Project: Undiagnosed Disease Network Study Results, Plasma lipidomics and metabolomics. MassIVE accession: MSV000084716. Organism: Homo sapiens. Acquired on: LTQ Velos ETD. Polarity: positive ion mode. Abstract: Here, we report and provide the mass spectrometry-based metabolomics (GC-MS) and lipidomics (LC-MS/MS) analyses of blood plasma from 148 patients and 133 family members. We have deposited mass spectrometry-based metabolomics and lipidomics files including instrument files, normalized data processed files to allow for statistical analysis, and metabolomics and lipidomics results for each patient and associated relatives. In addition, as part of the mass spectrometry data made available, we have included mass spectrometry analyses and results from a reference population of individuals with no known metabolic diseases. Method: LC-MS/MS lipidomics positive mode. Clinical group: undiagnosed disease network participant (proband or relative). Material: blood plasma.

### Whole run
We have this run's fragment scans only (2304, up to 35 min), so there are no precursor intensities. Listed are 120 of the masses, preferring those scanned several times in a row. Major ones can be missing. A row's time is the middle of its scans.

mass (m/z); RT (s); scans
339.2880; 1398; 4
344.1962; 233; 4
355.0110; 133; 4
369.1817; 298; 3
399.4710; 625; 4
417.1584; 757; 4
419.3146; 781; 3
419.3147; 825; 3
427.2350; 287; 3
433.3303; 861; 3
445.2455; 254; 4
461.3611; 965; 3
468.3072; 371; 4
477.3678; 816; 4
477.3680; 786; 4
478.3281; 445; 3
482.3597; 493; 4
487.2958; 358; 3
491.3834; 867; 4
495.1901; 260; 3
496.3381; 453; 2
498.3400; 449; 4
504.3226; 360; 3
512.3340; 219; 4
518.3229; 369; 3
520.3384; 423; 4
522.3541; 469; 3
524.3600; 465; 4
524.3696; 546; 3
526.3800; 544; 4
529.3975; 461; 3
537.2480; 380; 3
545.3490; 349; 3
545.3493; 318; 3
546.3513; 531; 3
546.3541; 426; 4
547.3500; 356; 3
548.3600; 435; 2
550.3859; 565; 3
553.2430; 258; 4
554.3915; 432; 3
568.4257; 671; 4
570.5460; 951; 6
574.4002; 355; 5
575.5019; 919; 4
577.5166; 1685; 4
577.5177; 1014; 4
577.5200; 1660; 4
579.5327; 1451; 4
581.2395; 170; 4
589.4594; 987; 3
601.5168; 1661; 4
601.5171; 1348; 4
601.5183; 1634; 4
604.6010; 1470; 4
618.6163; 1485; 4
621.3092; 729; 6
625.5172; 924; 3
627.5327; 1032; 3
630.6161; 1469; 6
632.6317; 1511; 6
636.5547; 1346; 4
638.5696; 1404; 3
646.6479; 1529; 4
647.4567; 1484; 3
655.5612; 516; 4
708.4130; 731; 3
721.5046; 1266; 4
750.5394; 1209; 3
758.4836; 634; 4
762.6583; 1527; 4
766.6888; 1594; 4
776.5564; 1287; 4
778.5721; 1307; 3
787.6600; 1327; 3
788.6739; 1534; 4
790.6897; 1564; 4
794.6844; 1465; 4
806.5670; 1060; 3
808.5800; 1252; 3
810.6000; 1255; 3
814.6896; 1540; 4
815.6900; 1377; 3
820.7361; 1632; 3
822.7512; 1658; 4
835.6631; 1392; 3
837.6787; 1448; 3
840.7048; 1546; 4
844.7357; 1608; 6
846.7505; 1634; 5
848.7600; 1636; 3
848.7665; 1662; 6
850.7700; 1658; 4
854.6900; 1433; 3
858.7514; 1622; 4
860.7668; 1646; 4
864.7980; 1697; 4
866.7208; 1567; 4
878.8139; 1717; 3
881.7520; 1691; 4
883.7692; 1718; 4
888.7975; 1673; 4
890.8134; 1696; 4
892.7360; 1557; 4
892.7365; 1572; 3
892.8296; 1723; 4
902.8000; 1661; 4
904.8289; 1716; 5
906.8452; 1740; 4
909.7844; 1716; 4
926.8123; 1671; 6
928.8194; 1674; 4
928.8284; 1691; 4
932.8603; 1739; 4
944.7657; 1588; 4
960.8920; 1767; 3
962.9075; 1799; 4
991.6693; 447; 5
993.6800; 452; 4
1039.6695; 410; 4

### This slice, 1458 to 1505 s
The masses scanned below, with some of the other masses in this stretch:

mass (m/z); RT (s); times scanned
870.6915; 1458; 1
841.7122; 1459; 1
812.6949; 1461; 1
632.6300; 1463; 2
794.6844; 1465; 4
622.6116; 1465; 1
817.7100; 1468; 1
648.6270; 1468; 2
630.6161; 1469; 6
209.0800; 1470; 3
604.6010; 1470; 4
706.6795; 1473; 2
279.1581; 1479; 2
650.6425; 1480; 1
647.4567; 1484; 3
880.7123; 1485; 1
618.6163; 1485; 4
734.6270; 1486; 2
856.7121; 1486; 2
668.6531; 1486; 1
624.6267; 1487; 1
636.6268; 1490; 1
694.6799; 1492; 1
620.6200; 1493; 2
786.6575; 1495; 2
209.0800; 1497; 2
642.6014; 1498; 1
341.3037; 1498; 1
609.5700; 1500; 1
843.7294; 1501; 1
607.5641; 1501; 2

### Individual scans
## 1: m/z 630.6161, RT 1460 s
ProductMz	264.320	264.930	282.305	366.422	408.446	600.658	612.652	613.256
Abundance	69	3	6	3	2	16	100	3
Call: Best ion formula, uncertain: C42H80NO2+. Another ion of the same compound would help confirm this. Much of the strong signal is not assigned to this ion.

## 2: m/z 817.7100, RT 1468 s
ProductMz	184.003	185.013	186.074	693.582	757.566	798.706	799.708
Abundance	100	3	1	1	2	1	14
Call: Best ion formula, uncertain: C47H98N2O6P+. This scan alone may not settle the call.

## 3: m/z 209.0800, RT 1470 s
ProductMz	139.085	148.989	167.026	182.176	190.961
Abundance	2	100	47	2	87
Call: Best ion formula, uncertain: C11H13O4+. Much of the strong signal is not assigned to this ion.

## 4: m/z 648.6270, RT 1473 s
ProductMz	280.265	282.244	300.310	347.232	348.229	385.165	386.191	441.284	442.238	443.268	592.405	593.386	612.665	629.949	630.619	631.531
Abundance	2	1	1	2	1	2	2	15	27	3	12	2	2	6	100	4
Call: Best ion formula, uncertain: C42H82NO3+.
Assigned peaks: m/z 630.619 C42H80NO2+ (H2O lost)

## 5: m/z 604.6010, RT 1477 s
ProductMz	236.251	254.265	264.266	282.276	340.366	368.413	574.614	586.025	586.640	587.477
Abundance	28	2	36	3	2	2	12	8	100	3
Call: Best ion formula, uncertain: C40H78NO2+. Much of the strong signal is not assigned to this ion.

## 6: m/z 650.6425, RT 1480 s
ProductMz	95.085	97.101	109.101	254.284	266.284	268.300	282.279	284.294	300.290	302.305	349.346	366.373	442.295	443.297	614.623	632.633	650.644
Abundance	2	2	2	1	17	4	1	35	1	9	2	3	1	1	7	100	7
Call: A weak lead: Cer 42:1;O2, C42H83NO3, [M+H]+.
Assigned peaks: m/z 650.644 C42H84NO3+ (precursor) | m/z 632.633 C42H82NO2+ (H2O lost) | m/z 614.623 C42H80NO+ (2 H2O lost) | m/z 302.305 C18H40NO2+ | m/z 284.294 C18H38NO+ | m/z 268.300 C18H38N+ | m/z 266.284 C18H36N+

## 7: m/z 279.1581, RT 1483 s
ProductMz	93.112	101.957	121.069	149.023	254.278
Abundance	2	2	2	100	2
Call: C16H23O4+; most likely C16H22O4 as [M+H]+. No structure assigned.
Candidates for C16H22O4 [M+H]+, with the chance of each: 27% Dibutyl phthalate, CCCCOC(=O)c1ccccc1C(=O)OCCCC | 7% Diisobutyl phthalate, CC(C)COC(=O)c1ccccc1C(=O)OCC(C)C | 6% Octyl hydrogen phthalate, CCCCCCCCOC(=O)c1ccccc1C(=O)O | 60% other
Assigned peaks: m/z 149.023 C8H5O3+

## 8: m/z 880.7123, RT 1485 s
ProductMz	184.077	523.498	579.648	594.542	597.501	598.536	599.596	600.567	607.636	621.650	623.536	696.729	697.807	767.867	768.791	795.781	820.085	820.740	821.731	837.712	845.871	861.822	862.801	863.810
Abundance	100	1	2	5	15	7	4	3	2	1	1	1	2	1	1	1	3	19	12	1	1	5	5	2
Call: Best ion formula, uncertain: C52H99NO7P+.

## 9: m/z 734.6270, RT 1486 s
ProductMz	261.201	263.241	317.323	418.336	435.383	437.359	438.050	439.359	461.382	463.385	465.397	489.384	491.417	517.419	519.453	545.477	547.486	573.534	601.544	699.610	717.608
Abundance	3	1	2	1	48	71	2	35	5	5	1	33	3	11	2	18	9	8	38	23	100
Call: Composition C45H84NO6+; not identified further.

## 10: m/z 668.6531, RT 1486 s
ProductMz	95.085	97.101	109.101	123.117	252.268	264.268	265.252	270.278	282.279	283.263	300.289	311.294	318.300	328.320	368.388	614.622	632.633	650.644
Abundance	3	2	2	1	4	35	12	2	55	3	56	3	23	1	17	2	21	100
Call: Probably Cer 42:0;O3, C42H85NO4, as [M+H]+.
Assigned peaks: m/z 650.644 C42H84NO3+ (H2O lost) | m/z 632.633 C42H82NO2+ (2 H2O lost) | m/z 368.388 C24H50NO+ | m/z 318.300 C18H40NO3+ | m/z 300.289 C18H38NO2+ | m/z 282.279 C18H36NO+ | m/z 265.252 C18H33O+ | m/z 264.268 C18H34N+ | m/z 252.268 C17H34N+

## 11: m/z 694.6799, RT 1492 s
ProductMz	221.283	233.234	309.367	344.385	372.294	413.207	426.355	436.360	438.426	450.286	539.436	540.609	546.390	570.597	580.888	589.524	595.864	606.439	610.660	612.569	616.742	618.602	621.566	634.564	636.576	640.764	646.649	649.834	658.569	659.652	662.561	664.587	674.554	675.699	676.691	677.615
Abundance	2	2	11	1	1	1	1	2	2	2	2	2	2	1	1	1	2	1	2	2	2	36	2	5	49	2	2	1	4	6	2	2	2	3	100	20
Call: Likely inorganic or metal-containing ion.

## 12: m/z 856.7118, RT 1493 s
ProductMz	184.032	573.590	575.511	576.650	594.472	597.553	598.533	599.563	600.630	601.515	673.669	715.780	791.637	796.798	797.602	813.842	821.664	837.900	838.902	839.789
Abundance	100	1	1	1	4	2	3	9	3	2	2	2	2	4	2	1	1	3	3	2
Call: Best ion formula, uncertain: C50H99NO7P+. This scan alone may not settle the call.

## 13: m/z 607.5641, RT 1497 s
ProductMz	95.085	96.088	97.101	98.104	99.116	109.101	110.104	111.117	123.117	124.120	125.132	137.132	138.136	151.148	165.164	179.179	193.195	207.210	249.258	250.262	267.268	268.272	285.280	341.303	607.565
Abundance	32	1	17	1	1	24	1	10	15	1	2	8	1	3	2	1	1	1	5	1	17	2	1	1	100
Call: Composition C39H75O4+; not identified further. Class: Glycerolipids.
Assigned peaks: m/z 607.565 C39H75O4+ (precursor) | m/z 267.268 C18H35O+ | m/z 249.258 C18H33+ | m/z 165.164 C12H21+ | m/z 151.148 C11H19+ | m/z 137.132 C10H17+ | m/z 125.132 C9H17+ | m/z 123.117 C9H15+ | m/z 111.117 C8H15+ | m/z 109.101 C8H13+ | m/z 97.101 C7H13+ | m/z 95.085 C7H11+

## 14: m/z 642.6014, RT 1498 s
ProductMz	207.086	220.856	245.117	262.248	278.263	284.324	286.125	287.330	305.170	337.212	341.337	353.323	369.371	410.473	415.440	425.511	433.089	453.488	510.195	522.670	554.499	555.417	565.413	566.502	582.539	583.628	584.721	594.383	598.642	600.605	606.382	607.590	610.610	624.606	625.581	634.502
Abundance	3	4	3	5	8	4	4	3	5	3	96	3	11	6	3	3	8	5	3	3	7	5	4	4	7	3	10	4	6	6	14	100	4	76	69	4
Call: Probably Cer 39:0;O4, C39H79NO5, as [M+H]+.

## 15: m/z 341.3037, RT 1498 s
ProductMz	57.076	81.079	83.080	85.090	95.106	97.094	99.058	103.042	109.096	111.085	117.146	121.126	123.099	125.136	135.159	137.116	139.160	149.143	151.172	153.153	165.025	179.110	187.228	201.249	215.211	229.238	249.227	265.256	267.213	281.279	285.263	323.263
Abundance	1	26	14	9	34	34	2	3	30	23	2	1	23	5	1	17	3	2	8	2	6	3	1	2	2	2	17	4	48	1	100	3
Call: Best ion formula, uncertain: C21H41O3+. This scan alone may not settle the call. Much of the strong signal is not assigned to this ion.

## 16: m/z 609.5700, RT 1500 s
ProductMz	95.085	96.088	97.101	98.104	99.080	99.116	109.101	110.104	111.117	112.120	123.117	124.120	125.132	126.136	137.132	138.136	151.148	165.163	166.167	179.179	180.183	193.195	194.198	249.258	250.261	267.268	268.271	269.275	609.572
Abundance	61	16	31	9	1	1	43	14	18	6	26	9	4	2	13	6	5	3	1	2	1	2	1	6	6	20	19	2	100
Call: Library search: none. Candidate ion formulas, none certain: C41H73N2O+ 0.34. Small ions: 151.148 C11H19+, 137.132 C10H17+, 125.132 C9H17+, 123.117 C9H15+, 111.117 C8H15+, 109.101 C8H13+, 97.101 C7H13+, 95.085 C7H11+.

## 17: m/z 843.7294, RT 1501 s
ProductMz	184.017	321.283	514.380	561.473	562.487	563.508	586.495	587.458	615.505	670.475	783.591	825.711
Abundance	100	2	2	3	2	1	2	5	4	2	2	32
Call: Composition C49H100N2O6P+; not identified further. This scan alone may not settle the call.

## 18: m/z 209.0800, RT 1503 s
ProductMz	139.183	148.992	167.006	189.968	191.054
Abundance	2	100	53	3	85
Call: Best ion formula, uncertain: C11H13O4+. Much of the strong signal is not assigned to this ion.

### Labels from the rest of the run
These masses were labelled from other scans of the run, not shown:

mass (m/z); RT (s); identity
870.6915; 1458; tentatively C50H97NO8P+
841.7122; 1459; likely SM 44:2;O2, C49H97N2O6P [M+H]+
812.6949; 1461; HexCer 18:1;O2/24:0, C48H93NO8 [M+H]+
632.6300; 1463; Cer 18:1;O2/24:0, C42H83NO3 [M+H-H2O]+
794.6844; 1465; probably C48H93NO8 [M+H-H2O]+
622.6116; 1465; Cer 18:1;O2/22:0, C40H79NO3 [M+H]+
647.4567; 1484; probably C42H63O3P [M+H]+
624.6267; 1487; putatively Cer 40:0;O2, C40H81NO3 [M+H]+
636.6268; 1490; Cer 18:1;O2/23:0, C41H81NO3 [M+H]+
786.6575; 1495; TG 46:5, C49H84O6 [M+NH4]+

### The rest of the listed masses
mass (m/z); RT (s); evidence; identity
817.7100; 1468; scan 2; tentatively C47H98N2O6P+
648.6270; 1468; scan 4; tentatively C42H82NO3+
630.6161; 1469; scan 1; tentatively C42H80NO2+ (the spectrum may be mixed)
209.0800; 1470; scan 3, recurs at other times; tentatively C11H13O4+ (the spectrum may be mixed) (perhaps background, or a peak's tail)
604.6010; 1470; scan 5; tentatively C40H78NO2+ (the spectrum may be mixed)
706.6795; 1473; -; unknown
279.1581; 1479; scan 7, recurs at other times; probably C16H22O4 [M+H]+ (perhaps background, or a peak's tail)
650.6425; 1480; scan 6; tentatively Cer 42:1;O2, C42H83NO3 [M+H]+
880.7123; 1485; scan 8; tentatively C52H99NO7P+
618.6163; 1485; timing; probably [M+H-H2O]+ of the molecule that gives 636.6268 (Cer 18:1;O2/23:0)
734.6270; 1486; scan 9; probably C45H84NO6+
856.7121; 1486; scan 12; tentatively C50H99NO7P+
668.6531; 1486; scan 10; likely Cer 42:0;O3, C42H85NO4 [M+H]+
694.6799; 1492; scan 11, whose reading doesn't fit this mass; unknown
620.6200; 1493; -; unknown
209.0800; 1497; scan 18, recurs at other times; tentatively C11H13O4+ (the spectrum may be mixed) (perhaps background, or a peak's tail)
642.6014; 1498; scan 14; likely Cer 39:0;O4, C39H79NO5 [M+H]+
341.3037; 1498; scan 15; tentatively C21H41O3+ (the spectrum may be mixed)
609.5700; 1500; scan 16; unknown
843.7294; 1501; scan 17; probably C49H100N2O6P+
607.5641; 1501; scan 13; C39H75O4+

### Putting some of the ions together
- At 1490 s, 2 masses probably come from one molecule, Cer 18:1;O2/23:0 (C41H81NO3): 636.6268 [M+H]+ and 618.6163 [M+H-H2O]+.